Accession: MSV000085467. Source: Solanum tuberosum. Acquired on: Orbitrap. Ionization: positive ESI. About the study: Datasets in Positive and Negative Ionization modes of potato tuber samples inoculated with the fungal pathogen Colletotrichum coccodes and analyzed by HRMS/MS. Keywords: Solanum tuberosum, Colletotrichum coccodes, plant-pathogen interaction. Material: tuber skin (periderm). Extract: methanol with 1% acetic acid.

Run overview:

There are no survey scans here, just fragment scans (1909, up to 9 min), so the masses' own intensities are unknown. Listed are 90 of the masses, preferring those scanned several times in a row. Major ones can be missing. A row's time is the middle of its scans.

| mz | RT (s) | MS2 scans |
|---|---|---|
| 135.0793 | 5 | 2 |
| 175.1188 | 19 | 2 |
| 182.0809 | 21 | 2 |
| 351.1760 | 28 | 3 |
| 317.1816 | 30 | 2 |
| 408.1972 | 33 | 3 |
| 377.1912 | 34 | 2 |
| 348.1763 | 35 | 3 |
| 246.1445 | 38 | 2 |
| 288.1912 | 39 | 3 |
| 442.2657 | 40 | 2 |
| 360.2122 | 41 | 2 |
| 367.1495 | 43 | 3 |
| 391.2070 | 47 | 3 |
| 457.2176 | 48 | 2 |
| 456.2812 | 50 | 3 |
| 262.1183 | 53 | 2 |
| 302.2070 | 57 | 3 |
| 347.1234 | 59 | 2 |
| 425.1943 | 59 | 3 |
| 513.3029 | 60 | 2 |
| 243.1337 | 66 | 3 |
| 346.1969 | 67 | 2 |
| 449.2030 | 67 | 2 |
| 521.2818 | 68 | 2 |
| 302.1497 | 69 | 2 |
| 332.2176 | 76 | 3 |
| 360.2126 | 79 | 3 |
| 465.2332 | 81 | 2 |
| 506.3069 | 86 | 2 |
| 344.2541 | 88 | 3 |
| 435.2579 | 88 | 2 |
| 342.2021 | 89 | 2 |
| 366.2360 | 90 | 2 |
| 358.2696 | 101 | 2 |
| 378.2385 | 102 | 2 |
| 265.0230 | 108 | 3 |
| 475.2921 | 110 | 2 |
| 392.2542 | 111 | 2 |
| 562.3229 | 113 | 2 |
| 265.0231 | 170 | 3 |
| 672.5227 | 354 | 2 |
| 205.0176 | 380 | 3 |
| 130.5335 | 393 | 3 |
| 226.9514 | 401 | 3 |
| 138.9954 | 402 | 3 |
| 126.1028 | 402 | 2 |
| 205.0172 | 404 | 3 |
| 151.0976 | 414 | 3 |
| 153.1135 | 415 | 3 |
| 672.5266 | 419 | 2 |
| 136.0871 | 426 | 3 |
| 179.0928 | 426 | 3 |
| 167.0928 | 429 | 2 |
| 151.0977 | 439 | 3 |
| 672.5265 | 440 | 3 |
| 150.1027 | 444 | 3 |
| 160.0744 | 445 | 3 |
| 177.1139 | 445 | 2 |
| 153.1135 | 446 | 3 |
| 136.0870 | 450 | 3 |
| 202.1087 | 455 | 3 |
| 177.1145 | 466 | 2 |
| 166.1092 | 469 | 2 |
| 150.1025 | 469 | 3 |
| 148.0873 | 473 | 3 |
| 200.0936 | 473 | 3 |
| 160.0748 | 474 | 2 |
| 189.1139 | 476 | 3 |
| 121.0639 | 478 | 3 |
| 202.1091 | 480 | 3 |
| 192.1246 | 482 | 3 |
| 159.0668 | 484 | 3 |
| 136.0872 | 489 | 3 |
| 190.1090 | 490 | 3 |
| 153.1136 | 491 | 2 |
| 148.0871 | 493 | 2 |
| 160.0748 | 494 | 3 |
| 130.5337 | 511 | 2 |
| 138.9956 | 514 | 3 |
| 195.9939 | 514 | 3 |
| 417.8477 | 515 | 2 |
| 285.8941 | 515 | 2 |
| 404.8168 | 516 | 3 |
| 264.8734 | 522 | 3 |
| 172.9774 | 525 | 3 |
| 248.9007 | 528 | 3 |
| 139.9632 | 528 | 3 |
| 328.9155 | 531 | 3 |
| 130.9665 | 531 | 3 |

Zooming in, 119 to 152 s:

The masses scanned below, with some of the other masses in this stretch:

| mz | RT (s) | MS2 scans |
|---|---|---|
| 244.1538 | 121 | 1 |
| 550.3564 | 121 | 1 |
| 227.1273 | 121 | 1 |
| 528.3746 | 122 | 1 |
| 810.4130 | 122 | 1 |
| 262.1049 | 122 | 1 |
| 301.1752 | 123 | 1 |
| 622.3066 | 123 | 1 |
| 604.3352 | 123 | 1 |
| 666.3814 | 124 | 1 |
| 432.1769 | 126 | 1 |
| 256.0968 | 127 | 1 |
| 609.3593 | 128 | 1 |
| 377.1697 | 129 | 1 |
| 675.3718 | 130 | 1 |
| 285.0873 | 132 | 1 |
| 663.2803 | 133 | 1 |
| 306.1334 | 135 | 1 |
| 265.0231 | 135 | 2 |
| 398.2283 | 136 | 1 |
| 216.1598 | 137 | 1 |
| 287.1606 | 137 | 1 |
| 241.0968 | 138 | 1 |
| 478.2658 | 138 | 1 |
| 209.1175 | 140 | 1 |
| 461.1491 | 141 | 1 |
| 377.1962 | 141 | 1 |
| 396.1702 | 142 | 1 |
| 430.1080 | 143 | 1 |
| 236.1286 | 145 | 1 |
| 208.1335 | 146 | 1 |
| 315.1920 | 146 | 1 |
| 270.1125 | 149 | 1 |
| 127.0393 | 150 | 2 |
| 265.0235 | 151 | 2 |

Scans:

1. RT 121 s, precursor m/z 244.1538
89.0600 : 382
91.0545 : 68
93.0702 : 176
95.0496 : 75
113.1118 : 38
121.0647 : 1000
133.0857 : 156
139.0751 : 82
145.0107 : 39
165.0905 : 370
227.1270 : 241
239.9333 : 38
Ion formula C12H22NO4+; adduct and structure open. (p = 0.99). Likely class: Phenol ethers.
Assigned peaks:
- 227.1270: C12H19O4+ (loss of NH3)
- 165.0905: C10H13O2+
- 139.0751: C8H11O2+ (loss of C4H11NO2)
- 133.0857: C6H13O3+ (loss of C6H9NO)
- 121.0647: C8H9O+
- 95.0496: C6H7O+ (loss of C6H15NO3)
- 93.0702: C7H9+ (loss of C5H13NO4)
- 91.0545: C7H7+
- 89.0600: C4H9O2+ (loss of C8H13NO2)

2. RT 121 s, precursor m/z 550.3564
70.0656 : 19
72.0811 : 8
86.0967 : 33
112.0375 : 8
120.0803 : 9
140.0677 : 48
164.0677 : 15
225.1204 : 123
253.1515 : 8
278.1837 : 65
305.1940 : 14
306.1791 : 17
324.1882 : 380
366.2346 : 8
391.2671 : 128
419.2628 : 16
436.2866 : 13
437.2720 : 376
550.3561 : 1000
C26H49N5NaO6+; most likely C26H49N5O6 as [M+Na]+. No structure assigned. (p = 0.99). Likely class: Carboxylic acids and derivatives.
Assigned peaks:
- 550.3561: precursor
- 437.2720: C20H38N4NaO5+ (loss of C6H11NO)
- 419.2628: C20H36N4NaO4+ (loss of C6H13NO2)
- 391.2671: C19H36N4NaO3+ (loss of C7H13NO3)
- 324.1882: C11H26N5O6+
- 306.1791: C14H25N3NaO3+
- 278.1837: C13H25N3NaO2+
- 140.0677: C5H11NNaO2+
- 86.0967: C5H12N+
- 70.0656: C4H8N+

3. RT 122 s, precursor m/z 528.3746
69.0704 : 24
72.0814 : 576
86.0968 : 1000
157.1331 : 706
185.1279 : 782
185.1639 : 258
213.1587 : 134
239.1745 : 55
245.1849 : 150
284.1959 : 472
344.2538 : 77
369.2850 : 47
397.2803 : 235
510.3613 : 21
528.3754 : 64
Comes out with scan 2, and the two masses fit one molecule, C26H49N5O6, as [M+Na]+ there and [M+H]+ here. The ion is then C26H50N5O6+.
Assigned peaks:
- 528.3754: precursor
- 397.2803: C20H37N4O4+ (loss of C6H13NO2)
- 369.2850: C19H37N4O3+ (loss of C7H13NO3)
- 344.2538: C17H34N3O4+ (loss of C9H16N2O2)
- 284.1959: C14H26N3O3+
- 185.1279: C9H17N2O2+
- 157.1331: C8H17N2O+
- 86.0968: C5H12N+
- 72.0814: C4H10N+

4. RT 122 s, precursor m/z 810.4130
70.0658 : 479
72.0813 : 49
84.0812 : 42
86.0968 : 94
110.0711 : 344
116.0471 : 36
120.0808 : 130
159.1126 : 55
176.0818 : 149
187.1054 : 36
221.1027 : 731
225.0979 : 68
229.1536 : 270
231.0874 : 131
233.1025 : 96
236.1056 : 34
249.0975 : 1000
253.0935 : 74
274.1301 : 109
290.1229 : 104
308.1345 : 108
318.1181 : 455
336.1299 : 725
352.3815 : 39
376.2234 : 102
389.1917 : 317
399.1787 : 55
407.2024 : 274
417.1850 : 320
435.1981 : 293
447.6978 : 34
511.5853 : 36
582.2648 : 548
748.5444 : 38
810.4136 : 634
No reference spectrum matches. No formula scored well. Fragments with one fitting formula: 159.1126 C7H15N2O2+, 120.0808 C8H10N+, 110.0711 C5H8N3+, 86.0968 C5H12N+.

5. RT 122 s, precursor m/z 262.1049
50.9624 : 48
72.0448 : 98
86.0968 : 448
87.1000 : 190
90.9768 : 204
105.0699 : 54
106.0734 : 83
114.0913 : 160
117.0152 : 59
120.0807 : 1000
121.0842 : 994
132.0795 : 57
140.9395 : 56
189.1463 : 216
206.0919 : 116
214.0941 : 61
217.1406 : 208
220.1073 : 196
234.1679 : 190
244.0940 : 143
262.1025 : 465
C12H17NNaO4+; most likely C12H17NO4 as [M+Na]+. No structure assigned. (p = 0.78). Likely class: Carboxylic acids and derivatives.
Assigned peaks:
- 262.1025: precursor
- 244.0940: C12H15NNaO3+ (loss of H2O)
- 120.0807: C8H10N+ (loss of C4H7NaO4)
- 117.0152: C2H6NaO4+ (loss of C10H11N)
- 114.0913: C6H12NO+ (loss of C6H5NaO3)
- 105.0699: C8H9+ (loss of C4H8NNaO4)
- 86.0968: C5H12N+ (loss of C7H5NaO4)
- 72.0448: C3H6NO+ (loss of C9H11NaO3)

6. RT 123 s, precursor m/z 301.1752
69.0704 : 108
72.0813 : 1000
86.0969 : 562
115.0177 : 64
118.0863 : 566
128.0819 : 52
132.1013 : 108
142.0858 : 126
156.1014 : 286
C14H25N2O5+; most likely C14H24N2O5 as [M+H]+. No structure assigned. (p = 0.96). Likely class: Carboxylic acids and derivatives.
Assigned peaks:
- 156.1014: C8H14NO2+ (loss of C6H11NO3)
- 142.0858: C7H12NO2+ (loss of C7H13NO3)
- 132.1013: C6H14NO2+ (loss of C8H11NO3)
- 118.0863: C5H12NO2+ (loss of C9H13NO3)
- 86.0969: C5H12N+
- 72.0813: C4H10N+
- 69.0704: C5H9+

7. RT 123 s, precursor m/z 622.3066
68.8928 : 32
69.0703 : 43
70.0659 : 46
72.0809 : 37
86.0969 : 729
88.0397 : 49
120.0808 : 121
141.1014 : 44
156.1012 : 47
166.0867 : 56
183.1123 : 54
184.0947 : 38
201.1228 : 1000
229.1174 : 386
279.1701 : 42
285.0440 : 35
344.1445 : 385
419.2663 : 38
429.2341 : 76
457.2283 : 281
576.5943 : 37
C29H44N5O10+; most likely C29H43N5O10 as [M+H]+. No structure assigned. (p = 0.73).
Assigned peaks:
- 457.2283: C20H33N4O8+ (loss of C9H11NO2)
- 429.2341: C19H33N4O7+ (loss of C10H11NO3)
- 344.1445: C14H22N3O7+
- 279.1701: C15H23N2O3+
- 201.1228: C9H17N2O3+
- 183.1123: C9H15N2O2+
- 166.0867: C9H12NO2+
- 156.1012: C8H14NO2+
- 141.1014: C7H13N2O+
- 120.0808: C8H10N+
- 88.0397: C3H6NO2+
- 86.0969: C5H12N+
- 70.0659: C4H8N+
- 69.0703: C5H9+

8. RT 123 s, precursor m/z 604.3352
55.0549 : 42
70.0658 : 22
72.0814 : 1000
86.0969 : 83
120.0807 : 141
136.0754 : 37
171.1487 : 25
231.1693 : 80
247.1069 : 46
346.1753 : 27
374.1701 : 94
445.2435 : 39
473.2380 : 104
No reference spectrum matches. No formula scored well. Fragments with one fitting formula: 120.0807 C8H10N+, 86.0969 C5H12N+, 72.0814 C4H10N+.

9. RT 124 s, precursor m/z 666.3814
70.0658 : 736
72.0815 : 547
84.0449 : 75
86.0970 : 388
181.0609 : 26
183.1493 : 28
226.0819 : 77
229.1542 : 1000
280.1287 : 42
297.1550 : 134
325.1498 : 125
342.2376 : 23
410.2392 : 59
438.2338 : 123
C31H52N7O9+; most likely C31H51N7O9 as [M+H]+. No structure assigned. (p = 0.98).
Assigned peaks:
- 438.2338: C20H32N5O6+
- 280.1287: C13H18N3O4+
- 229.1542: C11H21N2O3+
- 226.0819: C9H12N3O4+
- 86.0970: C5H12N+
- 84.0449: C4H6NO+
- 72.0815: C4H10N+
- 70.0658: C4H8N+

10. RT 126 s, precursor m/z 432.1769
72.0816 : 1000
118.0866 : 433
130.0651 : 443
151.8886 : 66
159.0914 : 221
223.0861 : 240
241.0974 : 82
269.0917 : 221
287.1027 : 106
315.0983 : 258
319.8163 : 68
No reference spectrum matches. No formula scored well. Fragments with one fitting formula: 159.0914 C10H11N2+, 130.0651 C9H8N+, 118.0866 C5H12NO2+.

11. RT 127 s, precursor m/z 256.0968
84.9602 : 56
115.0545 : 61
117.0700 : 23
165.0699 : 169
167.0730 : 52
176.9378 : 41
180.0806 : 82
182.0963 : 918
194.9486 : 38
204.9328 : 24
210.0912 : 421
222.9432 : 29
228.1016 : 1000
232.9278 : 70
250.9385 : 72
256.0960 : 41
C15H14NO3+; most likely C15H13NO3 as [M+H]+. No structure assigned. (p = 0.80).
Assigned peaks:
- 256.0960: precursor
- 228.1016: C14H14NO2+ (loss of CO)
- 210.0912: C14H12NO+ (loss of CH2O2)
- 182.0963: C13H12N+ (loss of C2H2O3)
- 180.0806: C13H10N+ (loss of C2H4O3)
- 165.0699: C13H9+ (loss of C2H5NO3)
- 115.0545: C9H7+ (loss of C6H7NO3)
Chance of each structure for C15H13NO3 [M+H]+:
- O=Cc1ccc2n1C(Cc1ccccc1)C(=O)OC2: 31%
- something else: 69%

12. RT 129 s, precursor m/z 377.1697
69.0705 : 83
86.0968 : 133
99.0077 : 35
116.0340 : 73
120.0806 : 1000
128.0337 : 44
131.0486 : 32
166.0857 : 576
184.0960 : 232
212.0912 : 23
C19H25N2O6+; most likely C19H24N2O6 as [M+H]+. No structure assigned. (p = 0.99). Likely class: Carboxylic acids and derivatives.
Assigned peaks:
- 184.0960: C9H14NO3+ (loss of C10H11NO3)
- 166.0857: C9H12NO2+
- 128.0337: C5H6NO3+
- 120.0806: C8H10N+
- 116.0340: C4H6NO3+
- 86.0968: C5H12N+
- 69.0705: C5H9+
Chance of each structure for C19H24N2O6 [M+H]+:
- CCC(C)C(NC(=O)C=CC(=O)O)C(=O)NC(Cc1ccccc1)C(=O)O (in silico): 10%
- something else: 90%

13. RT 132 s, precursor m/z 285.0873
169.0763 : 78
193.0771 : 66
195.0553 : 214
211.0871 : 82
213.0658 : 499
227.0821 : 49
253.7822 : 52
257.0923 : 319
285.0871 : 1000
C15H13N2O4+; most likely C15H12N2O4 as [M+H]+. No structure assigned. (p = 0.97). Likely class: Harmala alkaloids.
Assigned peaks:
- 285.0871: precursor
- 257.0923: C14H13N2O3+ (loss of CO)
- 227.0821: C13H11N2O2+ (loss of C2H2O2)
- 213.0658: C12H9N2O2+ (loss of C3H4O2)
- 211.0871: C13H11N2O+ (loss of C2H2O3)
- 195.0553: C12H7N2O+ (loss of C3H6O3)
- 193.0771: C13H9N2+ (loss of C2H4O4)
- 169.0763: C11H9N2+ (loss of C4H4O4)
Chance of each structure for C15H12N2O4 [M+H]+:
- O=C(O)c1cc2c([nH]c3ccccc32)c(C(=O)CCO)n1 (in silico): 12%
- CC(O)C(=O)c1nc(C(=O)O)cc2c1[nH]c1ccccc12 (in silico): 3%
- O=C(CC(O)C(=O)O)c1nccc2c1[nH]c1ccccc12 (in silico): 3%
- something else: 82%

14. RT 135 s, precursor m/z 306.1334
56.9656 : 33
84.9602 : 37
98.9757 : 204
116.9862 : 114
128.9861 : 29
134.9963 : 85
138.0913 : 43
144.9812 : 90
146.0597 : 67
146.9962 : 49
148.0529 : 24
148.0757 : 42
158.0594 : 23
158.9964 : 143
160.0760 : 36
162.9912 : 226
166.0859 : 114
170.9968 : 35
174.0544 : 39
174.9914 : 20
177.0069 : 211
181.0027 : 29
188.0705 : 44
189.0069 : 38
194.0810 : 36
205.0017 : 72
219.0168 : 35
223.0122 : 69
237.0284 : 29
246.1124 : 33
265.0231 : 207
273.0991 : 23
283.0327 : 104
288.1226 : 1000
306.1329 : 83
Likely calcium adduct ion: CaC10H24N3O5+. (p = 0.58)

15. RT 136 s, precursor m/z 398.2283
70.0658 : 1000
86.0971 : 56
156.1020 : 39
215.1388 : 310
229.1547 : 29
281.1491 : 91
C19H32N3O6+; most likely C19H31N3O6 as [M+H]+. No structure assigned. (p = 0.98).
Assigned peaks:
- 281.1491: C14H21N2O4+ (loss of C5H11NO2)
- 215.1388: C10H19N2O3+ (loss of C9H13NO3)
- 86.0971: C5H12N+
- 70.0658: C4H8N+

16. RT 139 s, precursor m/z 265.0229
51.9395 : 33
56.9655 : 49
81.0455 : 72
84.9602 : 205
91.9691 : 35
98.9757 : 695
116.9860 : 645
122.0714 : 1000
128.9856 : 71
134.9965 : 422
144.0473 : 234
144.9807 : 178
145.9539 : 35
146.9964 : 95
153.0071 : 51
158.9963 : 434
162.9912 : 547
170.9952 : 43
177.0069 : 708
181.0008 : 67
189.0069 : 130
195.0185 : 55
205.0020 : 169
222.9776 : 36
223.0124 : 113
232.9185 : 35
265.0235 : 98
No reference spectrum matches. No formula scored well. Losses from the precursor: C2H2O to 223.0124, C2H4O2 to 205.0020, C6H12O6 to 84.9602.

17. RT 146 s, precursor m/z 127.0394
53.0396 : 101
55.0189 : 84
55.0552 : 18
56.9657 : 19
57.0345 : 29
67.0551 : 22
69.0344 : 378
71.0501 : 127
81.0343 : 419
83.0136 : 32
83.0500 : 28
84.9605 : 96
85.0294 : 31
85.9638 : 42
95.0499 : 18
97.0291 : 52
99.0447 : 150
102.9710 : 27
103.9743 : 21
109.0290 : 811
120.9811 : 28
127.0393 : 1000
Tentative composition C6H7O3+. This scan alone may not settle the call. (p = 0.69).
Assigned peaks:
- 127.0393: precursor
- 109.0290: C6H5O2+ (loss of H2O)
- 99.0447: C5H7O2+ (loss of CO)
- 97.0291: C5H5O2+ (loss of CH2O)
- 83.0136: C4H3O2+ (loss of C2H4O)
- 81.0343: C5H5O+ (loss of CH2O2)
- 71.0501: C4H7O+ (loss of C2O2)
- 69.0344: C4H5O+ (loss of C2H2O2)
- 53.0396: C4H5+ (loss of C2H2O3)

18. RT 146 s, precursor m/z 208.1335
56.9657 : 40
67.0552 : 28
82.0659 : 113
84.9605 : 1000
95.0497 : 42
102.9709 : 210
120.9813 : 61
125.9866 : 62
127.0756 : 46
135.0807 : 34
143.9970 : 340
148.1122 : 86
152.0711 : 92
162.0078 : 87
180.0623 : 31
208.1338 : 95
Ion formula C12H18NO2+; adduct and structure open. Possibly formed in the source. Much of the strong signal is not assigned to this ion.

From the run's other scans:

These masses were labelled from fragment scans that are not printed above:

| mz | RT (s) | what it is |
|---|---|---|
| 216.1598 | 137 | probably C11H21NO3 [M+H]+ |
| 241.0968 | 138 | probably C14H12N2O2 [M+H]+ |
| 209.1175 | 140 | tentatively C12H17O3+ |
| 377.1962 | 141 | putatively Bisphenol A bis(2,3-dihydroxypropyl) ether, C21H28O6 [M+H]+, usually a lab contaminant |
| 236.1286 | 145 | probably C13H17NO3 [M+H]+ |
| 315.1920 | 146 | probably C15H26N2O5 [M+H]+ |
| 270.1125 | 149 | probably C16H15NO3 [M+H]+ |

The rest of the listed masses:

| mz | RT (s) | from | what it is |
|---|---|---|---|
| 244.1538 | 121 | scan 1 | C12H22NO4+ |
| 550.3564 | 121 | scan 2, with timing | probably [M+Na]+ of the molecule that gives 528.3746 (C26H49N5O6) |
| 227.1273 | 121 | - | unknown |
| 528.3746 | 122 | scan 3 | probably C26H49N5O6 [M+H]+ |
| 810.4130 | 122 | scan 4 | unknown |
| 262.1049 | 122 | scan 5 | probably C12H17NO4 [M+Na]+ |
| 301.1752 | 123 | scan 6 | probably C14H24N2O5 [M+H]+ |
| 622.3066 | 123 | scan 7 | probably C29H43N5O10 [M+H]+ |
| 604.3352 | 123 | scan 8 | unknown |
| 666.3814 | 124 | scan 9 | probably C31H51N7O9 [M+H]+ |
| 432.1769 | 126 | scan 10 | unknown |
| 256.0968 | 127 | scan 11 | probably C15H13NO3 [M+H]+ |
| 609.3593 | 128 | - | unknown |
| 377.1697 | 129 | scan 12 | probably C19H24N2O6 [M+H]+ |
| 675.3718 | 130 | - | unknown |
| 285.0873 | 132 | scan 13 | probably C15H12N2O4 [M+H]+ |
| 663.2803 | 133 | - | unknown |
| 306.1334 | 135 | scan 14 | probably a calcium adduct ion |
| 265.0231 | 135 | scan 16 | unknown |
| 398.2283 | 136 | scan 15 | probably C19H31N3O6 [M+H]+ |
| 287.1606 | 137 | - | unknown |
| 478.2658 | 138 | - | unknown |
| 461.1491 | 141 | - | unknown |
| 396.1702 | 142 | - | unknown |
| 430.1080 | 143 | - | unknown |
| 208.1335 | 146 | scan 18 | probably C12H18NO2+ (the spectrum may be mixed) |
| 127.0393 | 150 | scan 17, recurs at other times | tentatively C6H7O3+ (perhaps background, or a peak's tail) |
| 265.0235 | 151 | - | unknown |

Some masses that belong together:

- At 122 s, 2 masses probably come from one molecule, C26H49N5O6: 528.3746 [M+H]+ and 550.3564 [M+Na]+.